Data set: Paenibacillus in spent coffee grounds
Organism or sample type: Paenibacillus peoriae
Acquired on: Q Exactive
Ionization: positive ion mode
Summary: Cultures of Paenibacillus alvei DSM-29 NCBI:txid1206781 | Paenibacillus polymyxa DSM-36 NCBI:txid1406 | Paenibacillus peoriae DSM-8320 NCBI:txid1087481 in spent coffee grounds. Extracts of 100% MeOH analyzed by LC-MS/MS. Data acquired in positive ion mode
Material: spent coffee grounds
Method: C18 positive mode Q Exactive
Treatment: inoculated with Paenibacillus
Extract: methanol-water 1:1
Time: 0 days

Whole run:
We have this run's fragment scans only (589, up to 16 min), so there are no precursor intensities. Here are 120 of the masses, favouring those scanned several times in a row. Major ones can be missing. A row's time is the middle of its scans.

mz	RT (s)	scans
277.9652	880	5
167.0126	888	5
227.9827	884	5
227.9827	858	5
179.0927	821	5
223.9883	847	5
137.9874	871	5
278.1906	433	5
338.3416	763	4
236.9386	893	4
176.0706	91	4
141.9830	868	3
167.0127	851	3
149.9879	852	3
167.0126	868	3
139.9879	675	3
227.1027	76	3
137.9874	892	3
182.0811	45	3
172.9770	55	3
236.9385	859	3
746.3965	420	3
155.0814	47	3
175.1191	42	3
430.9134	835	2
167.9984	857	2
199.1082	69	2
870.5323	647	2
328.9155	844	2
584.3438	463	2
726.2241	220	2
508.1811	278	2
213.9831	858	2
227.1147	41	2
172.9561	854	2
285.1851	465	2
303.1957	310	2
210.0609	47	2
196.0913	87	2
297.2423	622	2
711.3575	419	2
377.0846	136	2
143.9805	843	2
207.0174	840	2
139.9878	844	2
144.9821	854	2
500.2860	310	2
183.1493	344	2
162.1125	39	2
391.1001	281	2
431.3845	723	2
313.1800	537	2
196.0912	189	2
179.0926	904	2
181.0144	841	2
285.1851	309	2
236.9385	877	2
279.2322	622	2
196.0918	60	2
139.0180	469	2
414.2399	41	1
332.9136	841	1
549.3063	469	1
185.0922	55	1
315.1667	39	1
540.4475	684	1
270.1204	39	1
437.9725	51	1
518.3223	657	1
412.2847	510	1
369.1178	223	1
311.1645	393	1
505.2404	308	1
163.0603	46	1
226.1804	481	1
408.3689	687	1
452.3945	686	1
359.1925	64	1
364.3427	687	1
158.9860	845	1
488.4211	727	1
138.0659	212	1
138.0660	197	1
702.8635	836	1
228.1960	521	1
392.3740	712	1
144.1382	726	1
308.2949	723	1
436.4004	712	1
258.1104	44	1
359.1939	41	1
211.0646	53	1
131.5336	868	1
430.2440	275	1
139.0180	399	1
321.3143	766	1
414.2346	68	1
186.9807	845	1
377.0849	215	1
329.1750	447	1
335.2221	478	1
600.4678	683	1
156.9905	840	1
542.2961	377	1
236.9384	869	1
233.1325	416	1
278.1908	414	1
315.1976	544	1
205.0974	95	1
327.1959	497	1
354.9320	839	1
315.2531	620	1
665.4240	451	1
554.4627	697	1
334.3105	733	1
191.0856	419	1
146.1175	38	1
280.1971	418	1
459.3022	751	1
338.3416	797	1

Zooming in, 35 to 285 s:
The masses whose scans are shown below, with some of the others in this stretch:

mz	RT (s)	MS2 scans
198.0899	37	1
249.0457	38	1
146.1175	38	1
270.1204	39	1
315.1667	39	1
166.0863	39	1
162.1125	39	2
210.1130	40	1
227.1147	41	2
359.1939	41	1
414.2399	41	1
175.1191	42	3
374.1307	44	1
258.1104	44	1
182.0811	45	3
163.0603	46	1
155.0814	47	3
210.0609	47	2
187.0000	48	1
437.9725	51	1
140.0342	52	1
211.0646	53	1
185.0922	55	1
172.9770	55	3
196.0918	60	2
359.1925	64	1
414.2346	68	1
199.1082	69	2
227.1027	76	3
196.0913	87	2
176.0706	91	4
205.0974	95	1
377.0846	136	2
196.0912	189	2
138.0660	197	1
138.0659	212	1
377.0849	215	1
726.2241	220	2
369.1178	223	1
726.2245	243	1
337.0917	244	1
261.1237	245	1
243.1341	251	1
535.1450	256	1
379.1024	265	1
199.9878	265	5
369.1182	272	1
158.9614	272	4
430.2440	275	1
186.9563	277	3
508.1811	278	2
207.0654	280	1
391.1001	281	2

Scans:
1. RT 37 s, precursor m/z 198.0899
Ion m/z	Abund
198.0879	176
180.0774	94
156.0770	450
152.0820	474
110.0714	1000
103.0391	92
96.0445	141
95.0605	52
[M+H]+ of C8H11N3O3; best candidate, uncertain: N-Acetylhistidine, CC(=O)NC(Cc1cnc[nH]1)C(=O)O. Class: Carboxylic acids and derivatives.
Peak formulas, by exact mass:
95.0605 C5H7N2+ (C3H5NO3 lost)
96.0445 C5H6NO+ (C3H6N2O2 lost)
103.0391 C4H7O3+ (C4H5N3 lost)
110.0714 C5H8N3+ (C3H4O3 lost)
152.0820 C7H10N3O+ (CH2O2 lost)
156.0770 C6H10N3O2+ (C2H2O lost)
180.0774 C8H10N3O2+ (H2O lost)
198.0879 C8H12N3O3+ (precursor)
Ranked candidates for C8H11N3O3 [M+H]+:
N-Acetylhistidine, CC(=O)NC(Cc1cnc[nH]1)C(=O)O (50%)
not listed (50%)

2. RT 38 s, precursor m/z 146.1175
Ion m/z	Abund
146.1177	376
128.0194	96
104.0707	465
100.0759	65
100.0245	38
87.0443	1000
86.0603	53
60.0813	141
The ion is C7H16NO2+.
Peak formulas, by exact mass:
60.0813 C3H10N+ (C4H6O2 lost)
86.0603 C4H8NO+ (C3H8O lost)
87.0443 C4H7O2+ (C3H9N lost)
100.0759 C5H10NO+ (C2H6O lost)
104.0707 C4H10NO2+ (C3H6 lost)
146.1177 C7H16NO2+ (precursor)

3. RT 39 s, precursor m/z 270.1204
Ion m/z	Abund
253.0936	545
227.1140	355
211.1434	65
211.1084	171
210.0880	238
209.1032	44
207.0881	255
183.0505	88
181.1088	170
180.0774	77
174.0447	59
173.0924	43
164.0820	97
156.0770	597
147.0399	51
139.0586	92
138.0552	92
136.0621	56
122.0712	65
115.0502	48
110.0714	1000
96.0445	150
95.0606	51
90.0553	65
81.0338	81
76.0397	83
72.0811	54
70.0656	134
Ion C10H16N5O4+, likely [M+H]+ of C10H15N5O4; structure open. Class: Carboxylic acids and derivatives.
Peak formulas, by exact mass:
70.0656 C4H8N+
72.0811 C4H10N+ (C6H6N4O4 lost)
76.0397 C2H6NO2+ (C8H10N4O2 lost)
81.0338 C5H5O+ (C5H11N5O3 lost)
90.0553 C3H8NO2+ (C7H8N4O2 lost)
95.0606 C5H7N2+ (C5H9N3O4 lost)
96.0445 C5H6NO+ (C5H10N4O3 lost)
110.0714 C5H8N3+ (C5H8N2O4 lost)
115.0502 C4H7N2O2+ (C6H9N3O2 lost)
122.0712 C6H8N3+ (C4H8N2O4 lost)
136.0621 C5H6N5+ (C5H10O4 lost)
138.0552 C7H8NO2+ (C3H8N4O2 lost)
147.0399 C4H7N2O4+ (C6H9N3 lost)
156.0770 C6H10N3O2+ (C4H6N2O2 lost)
164.0820 C8H10N3O+ (C2H6N2O3 lost)
173.0924 C7H13N2O3+ (C3H3N3O lost)
180.0774 C8H10N3O2+ (C2H6N2O2 lost)
181.1088 C8H13N4O+ (C2H3NO3 lost)
183.0505 C6H7N4O3+ (C4H9NO lost)
207.0881 C9H11N4O2+ (CH5NO2 lost)
209.1032 C9H13N4O2+ (CH3NO2 lost)
210.0880 C9H12N3O3+ (CH4N2O lost)
227.1140 C9H15N4O3+ (HNCO lost)
253.0936 C10H13N4O4+ (NH3 lost)
Ranked candidates for C10H15N5O4 [M+H]+:
NC(=O)NCCC(=O)NC(Cc1c[nH]cn1)C(=O)O (in silico) (23%)
not listed (77%)

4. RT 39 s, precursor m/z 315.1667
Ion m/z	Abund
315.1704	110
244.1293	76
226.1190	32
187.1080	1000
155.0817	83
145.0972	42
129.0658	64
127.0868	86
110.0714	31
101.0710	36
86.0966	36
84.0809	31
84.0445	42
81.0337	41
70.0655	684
Ion C13H23N4O5+, likely [M+H]+ of C13H22N4O5; structure open. Class: Polypeptides.
Peak formulas, by exact mass:
70.0655 C4H8N+
81.0337 C5H5O+
84.0445 C4H6NO+
127.0868 C6H11N2O+ (C7H12N2O4 lost)
129.0658 C5H9N2O2+ (C8H14N2O3 lost)
145.0972 C6H13N2O2+ (C7H10N2O3 lost)
155.0817 C7H11N2O2+ (C6H12N2O3 lost)
187.1080 C8H15N2O3+ (C5H8N2O2 lost)
244.1293 C10H18N3O4+ (C3H5NO lost)
Ranked candidates for C13H22N4O5 [M+H]+:
CC(N)C(=O)NCC(=O)N1CCCC1C(=O)NC(C)C(=O)O (in silico) (21%)
not listed (79%)

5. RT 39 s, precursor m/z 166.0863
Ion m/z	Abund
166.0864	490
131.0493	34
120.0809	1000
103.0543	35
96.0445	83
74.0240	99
The ion is C9H12NO2+. Class: Carboxylic acids and derivatives.
Peak formulas, by exact mass:
74.0240 C2H4NO2+ (C7H8 lost)
96.0445 C5H6NO+ (C4H6O lost)
120.0809 C8H10N+ (CH2O2 lost)
166.0864 C9H12NO2+ (precursor)

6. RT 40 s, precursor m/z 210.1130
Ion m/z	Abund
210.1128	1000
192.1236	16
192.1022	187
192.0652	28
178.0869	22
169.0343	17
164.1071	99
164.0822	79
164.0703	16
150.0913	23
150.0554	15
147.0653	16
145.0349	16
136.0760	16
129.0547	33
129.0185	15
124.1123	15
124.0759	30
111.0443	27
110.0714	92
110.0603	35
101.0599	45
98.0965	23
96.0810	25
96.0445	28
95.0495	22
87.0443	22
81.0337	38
The ion is C11H16NO3+.
Peak formulas, by exact mass:
81.0337 C5H5O+ (C6H11NO2 lost)
87.0443 C4H7O2+ (C7H9NO lost)
95.0495 C6H7O+ (C5H9NO2 lost)
96.0445 C5H6NO+ (C6H10O2 lost)
96.0810 C6H10N+ (C5H6O3 lost)
98.0965 C6H12N+ (C5H4O3 lost)
101.0599 C5H9O2+ (C6H7NO lost)
110.0603 C6H8NO+ (C5H8O2 lost)
111.0443 C6H7O2+ (C5H9NO lost)
124.0759 C7H10NO+ (C4H6O2 lost)
124.1123 C8H14N+ (C3H2O3 lost)
129.0547 C6H9O3+ (C5H7N lost)
136.0760 C8H10NO+ (C3H6O2 lost)
150.0554 C8H8NO2+ (C3H8O lost)
150.0913 C9H12NO+ (C2H4O2 lost)
164.0703 C9H10NO2+ (C2H6O lost)
164.1071 C10H14NO+ (CH2O2 lost)
178.0869 C10H12NO2+ (CH4O lost)
192.1022 C11H14NO2+ (H2O lost)
210.1128 C11H16NO3+ (precursor)

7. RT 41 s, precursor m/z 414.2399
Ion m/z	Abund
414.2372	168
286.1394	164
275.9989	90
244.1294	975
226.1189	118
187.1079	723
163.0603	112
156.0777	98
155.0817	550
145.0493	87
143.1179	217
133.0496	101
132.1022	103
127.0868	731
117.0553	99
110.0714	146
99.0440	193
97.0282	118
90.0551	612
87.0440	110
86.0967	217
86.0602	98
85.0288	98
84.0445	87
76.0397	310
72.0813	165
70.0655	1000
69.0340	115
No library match. No confident formula.

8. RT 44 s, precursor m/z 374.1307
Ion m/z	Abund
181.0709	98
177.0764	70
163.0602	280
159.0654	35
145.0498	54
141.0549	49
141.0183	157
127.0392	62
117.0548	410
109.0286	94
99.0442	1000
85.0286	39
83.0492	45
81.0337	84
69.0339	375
The ion is C12H24NO12+.
Peak formulas, by exact mass:
69.0339 C4H5O+
81.0337 C5H5O+
83.0492 C5H7O+
99.0442 C5H7O2+
109.0286 C6H5O2+
117.0548 C5H9O3+
127.0392 C6H7O3+
141.0183 C6H5O4+
141.0549 C7H9O3+
145.0498 C6H9O4+
163.0602 C6H11O5+
177.0764 C7H13O5+ (C5H11NO7 lost)
181.0709 C6H13O6+ (C6H11NO6 lost)

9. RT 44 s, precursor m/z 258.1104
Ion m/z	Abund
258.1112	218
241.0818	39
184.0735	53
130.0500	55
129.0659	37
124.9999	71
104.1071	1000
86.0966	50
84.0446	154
Glycero-3-phosphocholine, C8H20NO6P, [M+H]+, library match (level 2). SMILES C[N+](C)(C)CCOP(=O)([O-])OCC(O)CO. Compound class: Lipids and lipid-like molecules / Glycerophospholipids.
Peak formulas, by exact mass:
86.0966 C5H12N+ (C3H9O6P lost)
104.1071 C5H14NO+ (C3H7O5P lost)
124.9999 C2H6O4P+ (C6H15NO2 lost)
184.0735 C5H15NO4P+ (C3H6O2 lost)
258.1112 C8H21NO6P+ (precursor)

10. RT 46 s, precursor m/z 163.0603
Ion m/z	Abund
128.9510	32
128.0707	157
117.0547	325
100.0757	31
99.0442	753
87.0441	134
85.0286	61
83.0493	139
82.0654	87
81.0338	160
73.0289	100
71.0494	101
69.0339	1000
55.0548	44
The ion is C6H11O5+.
Peak formulas, by exact mass:
55.0548 C4H7+ (C2H4O5 lost)
69.0339 C4H5O+ (C2H6O4 lost)
71.0494 C4H7O+ (C2H4O4 lost)
73.0289 C3H5O2+ (C3H6O3 lost)
81.0338 C5H5O+
83.0493 C5H7O+ (CH4O4 lost)
85.0286 C4H5O2+ (C2H6O3 lost)
87.0441 C4H7O2+ (C2H4O3 lost)
99.0442 C5H7O2+ (CH2O2 + H2O lost)
117.0547 C5H9O3+ (CH2O2 lost)

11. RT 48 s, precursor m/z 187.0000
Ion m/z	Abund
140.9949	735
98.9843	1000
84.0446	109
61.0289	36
Likely 3-phosphoglyceric acid, O=C(O)C(O)COP(=O)(O)O (C3H7O7P, [M+H]+). Class: Organooxygen compounds.
Peak formulas, by exact mass:
98.9843 H4O4P+ (C3H4O3 lost)
140.9949 C2H6O5P+ (CH2O2 lost)
Ranked candidates for C3H7O7P [M+H]+:
3-phosphoglyceric acid, O=C(O)C(O)COP(=O)(O)O (72%)
2-phosphoglyceric acid, O=C(O)C(CO)OP(=O)(O)O (7%)
not listed (21%)

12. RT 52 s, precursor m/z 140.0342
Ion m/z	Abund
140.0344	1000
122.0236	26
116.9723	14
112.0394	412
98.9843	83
Ion C6H6NO3+, likely [M+H]+ of C6H5NO3; structure open.
Peak formulas, by exact mass:
112.0394 C5H6NO2+ (CO lost)
122.0236 C6H4NO2+ (H2O lost)
140.0344 C6H6NO3+ (precursor)
Ranked candidates for C6H5NO3 [M+H]+:
5-Hydroxypicolinic acid, O=C(O)c1ccc(O)cn1 (7%)
3-hydroxypicolinic acid, O=C(O)c1ncccc1O (4%)
3-hydroxy-4-oxo-1H-pyridine-2-carbaldehyde, O=Cc1[nH]ccc(=O)c1O (3%)
not listed (86%)

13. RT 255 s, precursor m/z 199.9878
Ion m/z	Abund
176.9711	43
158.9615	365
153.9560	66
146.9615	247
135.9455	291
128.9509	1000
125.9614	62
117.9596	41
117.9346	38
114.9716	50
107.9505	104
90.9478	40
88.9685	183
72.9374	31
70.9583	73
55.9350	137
Reads as inorganic or metal-containing ion.

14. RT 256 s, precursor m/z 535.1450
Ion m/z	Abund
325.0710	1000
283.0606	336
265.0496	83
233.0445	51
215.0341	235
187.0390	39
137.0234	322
Tentative composition C25H27O13+. This scan alone may not settle the call.
Peak formulas, by exact mass:
137.0234 C7H5O3+
215.0341 C12H7O4+
233.0445 C12H9O5+
265.0496 C16H9O4+
283.0606 C16H11O5+
325.0710 C18H13O6+

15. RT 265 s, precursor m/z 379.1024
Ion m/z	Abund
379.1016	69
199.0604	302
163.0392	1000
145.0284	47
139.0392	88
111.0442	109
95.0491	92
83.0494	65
The ion is C18H19O9+.
Peak formulas, by exact mass:
83.0494 C5H7O+
95.0491 C6H7O+
111.0442 C6H7O2+
139.0392 C7H7O3+
145.0284 C9H5O2+
163.0392 C9H7O3+
199.0604 C9H11O5+ (C9H8O4 lost)
379.1016 C18H19O9+ (precursor)
Ranked candidates for C18H20O10 [M+H-H2O]+:
CC(=O)OC1CC(O)(C(=O)O)CC(OC(=O)C=Cc2ccc(O)c(O)c2)C1O (23%)
CC(=O)OC1C(O)CC(O)(C(=O)O)CC1OC(=O)C=Cc1ccc(O)c(O)c1 (20%)
not listed (57%)

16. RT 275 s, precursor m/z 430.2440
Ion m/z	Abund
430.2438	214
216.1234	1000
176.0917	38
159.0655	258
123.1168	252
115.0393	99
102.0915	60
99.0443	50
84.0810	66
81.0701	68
Likely COC(=O)CCC(=O)OCCN1C(C)(C)CC(OC(=O)CCC(=O)OC)CC1(C)C (C21H35NO8, [M+H]+). Class: Carboxylic acids and derivatives.
Peak formulas, by exact mass:
81.0701 C6H9+
84.0810 C5H10N+ tetrahydropyridinium (piperidine type)
99.0443 C5H7O2+
102.0915 C5H12NO+
115.0393 C5H7O3+
123.1168 C9H15+
159.0655 C7H11O4+
216.1234 C10H18NO4+
430.2438 C21H36NO8+ (precursor)
Ranked candidates for C21H35NO8 [M+H]+:
COC(=O)CCC(=O)OCCN1C(C)(C)CC(OC(=O)CCC(=O)OC)CC1(C)C (78%)
not listed (22%)

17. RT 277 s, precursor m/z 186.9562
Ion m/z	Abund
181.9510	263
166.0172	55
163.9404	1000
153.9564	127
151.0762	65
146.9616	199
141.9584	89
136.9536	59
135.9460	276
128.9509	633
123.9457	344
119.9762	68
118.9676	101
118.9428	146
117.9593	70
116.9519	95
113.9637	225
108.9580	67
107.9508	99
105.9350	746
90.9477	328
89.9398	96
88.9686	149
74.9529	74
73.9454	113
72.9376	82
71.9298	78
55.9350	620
Reads as inorganic or metal-containing ion.

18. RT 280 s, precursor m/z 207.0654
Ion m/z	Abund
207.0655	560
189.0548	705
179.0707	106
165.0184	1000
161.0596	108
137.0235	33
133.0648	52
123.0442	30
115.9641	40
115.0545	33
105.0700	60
The ion is C11H11O4+.
Peak formulas, by exact mass:
105.0700 C8H9+ (C3H2O4 lost)
133.0648 C9H9O+ (C2H2O3 lost)
161.0596 C10H9O2+ (CH2O2 lost)
165.0184 C8H5O4+ (C3H6 lost)
179.0707 C10H11O3+ (CO lost)
189.0548 C11H9O3+ (H2O lost)
207.0655 C11H11O4+ (precursor)

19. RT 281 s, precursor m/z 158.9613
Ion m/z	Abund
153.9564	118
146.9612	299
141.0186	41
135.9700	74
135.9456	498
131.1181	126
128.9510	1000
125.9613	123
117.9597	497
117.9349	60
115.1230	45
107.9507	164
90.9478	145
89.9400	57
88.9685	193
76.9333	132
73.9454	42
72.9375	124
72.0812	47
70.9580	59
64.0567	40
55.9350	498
Reads as salt cluster ion.

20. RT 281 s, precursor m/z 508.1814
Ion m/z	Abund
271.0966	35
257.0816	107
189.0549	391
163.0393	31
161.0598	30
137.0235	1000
Tentative composition C24H30NO11+. Another ion of the same compound would help confirm this.
Peak formulas, by exact mass:
137.0235 C7H5O3+
189.0549 C11H9O3+
257.0816 C15H13O4+

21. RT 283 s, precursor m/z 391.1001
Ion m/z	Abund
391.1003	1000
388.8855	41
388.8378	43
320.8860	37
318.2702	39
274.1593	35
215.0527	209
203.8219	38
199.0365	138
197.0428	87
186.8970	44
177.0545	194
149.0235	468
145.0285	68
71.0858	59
[M+Na]+ of C17H20O9; best candidate, uncertain: 3-O-Feruloylquinic acid, COc1cc(C=CC(=O)OC2CC(O)(C(=O)O)CC(O)C2O)ccc1O. Class: Organooxygen compounds.
Peak formulas, by exact mass:
71.0858 C5H11+
145.0285 C9H5O2+
149.0235 C8H5O3+
177.0545 C10H9O3+
197.0428 C7H10NaO5+ (C10H10O4 lost)
199.0365 C10H8NaO3+ (C7H12O6 lost)
215.0527 C7H12NaO6+ (C10H8O3 lost)
391.1003 C17H20NaO9+ (precursor)
Ranked candidates for C17H20O9 [M+Na]+:
3-O-Feruloylquinic acid, COc1cc(C=CC(=O)OC2CC(O)(C(=O)O)CC(O)C2O)ccc1O (69%)
4-Feruloylquinic acid, COc1cc(C=CC(=O)OC2C(O)CC(O)(C(=O)O)CC2O)ccc1O (12%)
COc1ccc(C=CC(=O)OC2C(O)CC(O)(C(=O)O)CC2O)cc1O (3%)
not listed (16%)

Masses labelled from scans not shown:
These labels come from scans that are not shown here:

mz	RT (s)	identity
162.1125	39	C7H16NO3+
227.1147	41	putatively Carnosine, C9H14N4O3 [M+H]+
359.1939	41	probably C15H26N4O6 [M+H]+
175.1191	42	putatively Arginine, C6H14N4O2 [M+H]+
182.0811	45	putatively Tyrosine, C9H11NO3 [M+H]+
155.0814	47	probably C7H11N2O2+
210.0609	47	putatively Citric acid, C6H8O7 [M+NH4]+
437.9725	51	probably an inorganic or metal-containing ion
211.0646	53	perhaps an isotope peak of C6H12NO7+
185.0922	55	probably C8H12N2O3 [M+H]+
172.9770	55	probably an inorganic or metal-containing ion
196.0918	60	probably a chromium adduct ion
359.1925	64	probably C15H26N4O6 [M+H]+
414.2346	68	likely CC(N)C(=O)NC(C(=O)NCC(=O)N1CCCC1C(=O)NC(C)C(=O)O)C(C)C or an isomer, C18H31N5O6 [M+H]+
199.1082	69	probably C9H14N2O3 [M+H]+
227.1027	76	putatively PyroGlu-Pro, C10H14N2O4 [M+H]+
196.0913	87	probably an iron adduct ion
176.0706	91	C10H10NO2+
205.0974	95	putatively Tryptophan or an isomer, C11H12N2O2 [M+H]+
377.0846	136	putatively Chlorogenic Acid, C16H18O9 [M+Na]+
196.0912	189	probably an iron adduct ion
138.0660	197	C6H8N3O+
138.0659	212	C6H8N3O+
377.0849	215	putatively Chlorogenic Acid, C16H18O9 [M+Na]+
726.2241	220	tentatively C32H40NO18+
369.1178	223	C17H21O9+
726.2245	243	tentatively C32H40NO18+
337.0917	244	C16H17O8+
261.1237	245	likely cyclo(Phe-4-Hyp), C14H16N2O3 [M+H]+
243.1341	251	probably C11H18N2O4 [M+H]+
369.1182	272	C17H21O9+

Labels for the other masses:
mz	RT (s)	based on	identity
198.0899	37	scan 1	tentatively N-Acetylhistidine, C8H11N3O3 [M+H]+
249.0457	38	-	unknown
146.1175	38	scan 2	C7H16NO2+
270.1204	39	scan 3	probably C10H15N5O4 [M+H]+
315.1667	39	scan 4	probably C13H22N4O5 [M+H]+
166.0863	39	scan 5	C9H12NO2+
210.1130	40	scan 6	C11H16NO3+
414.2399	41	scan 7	unknown
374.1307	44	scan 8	C12H24NO12+
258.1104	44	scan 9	putatively Glycero-3-phosphocholine, C8H20NO6P [M+H]+
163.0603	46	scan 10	C6H11O5+
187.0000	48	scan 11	likely 3-phosphoglyceric acid, C3H7O7P [M+H]+
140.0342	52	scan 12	probably C6H5NO3 [M+H]+
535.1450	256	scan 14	tentatively C25H27O13+
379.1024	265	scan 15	C18H19O9+
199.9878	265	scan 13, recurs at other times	probably an inorganic or metal-containing ion (perhaps background, or a peak's tail)
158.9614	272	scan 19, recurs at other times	probably a salt cluster ion (perhaps background, or a peak's tail)
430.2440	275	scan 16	likely COC(=O)CCC(=O)OCCN1C(C)(C)CC(OC(=O)CCC(=O)OC)CC1(C)C, C21H35NO8 [M+H]+, usually a lab contaminant
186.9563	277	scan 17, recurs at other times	probably an inorganic or metal-containing ion (perhaps background, or a peak's tail)
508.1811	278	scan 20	tentatively C24H30NO11+
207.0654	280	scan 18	C11H11O4+
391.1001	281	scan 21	tentatively 3-O-Feruloylquinic acid, C17H20O9 [M+Na]+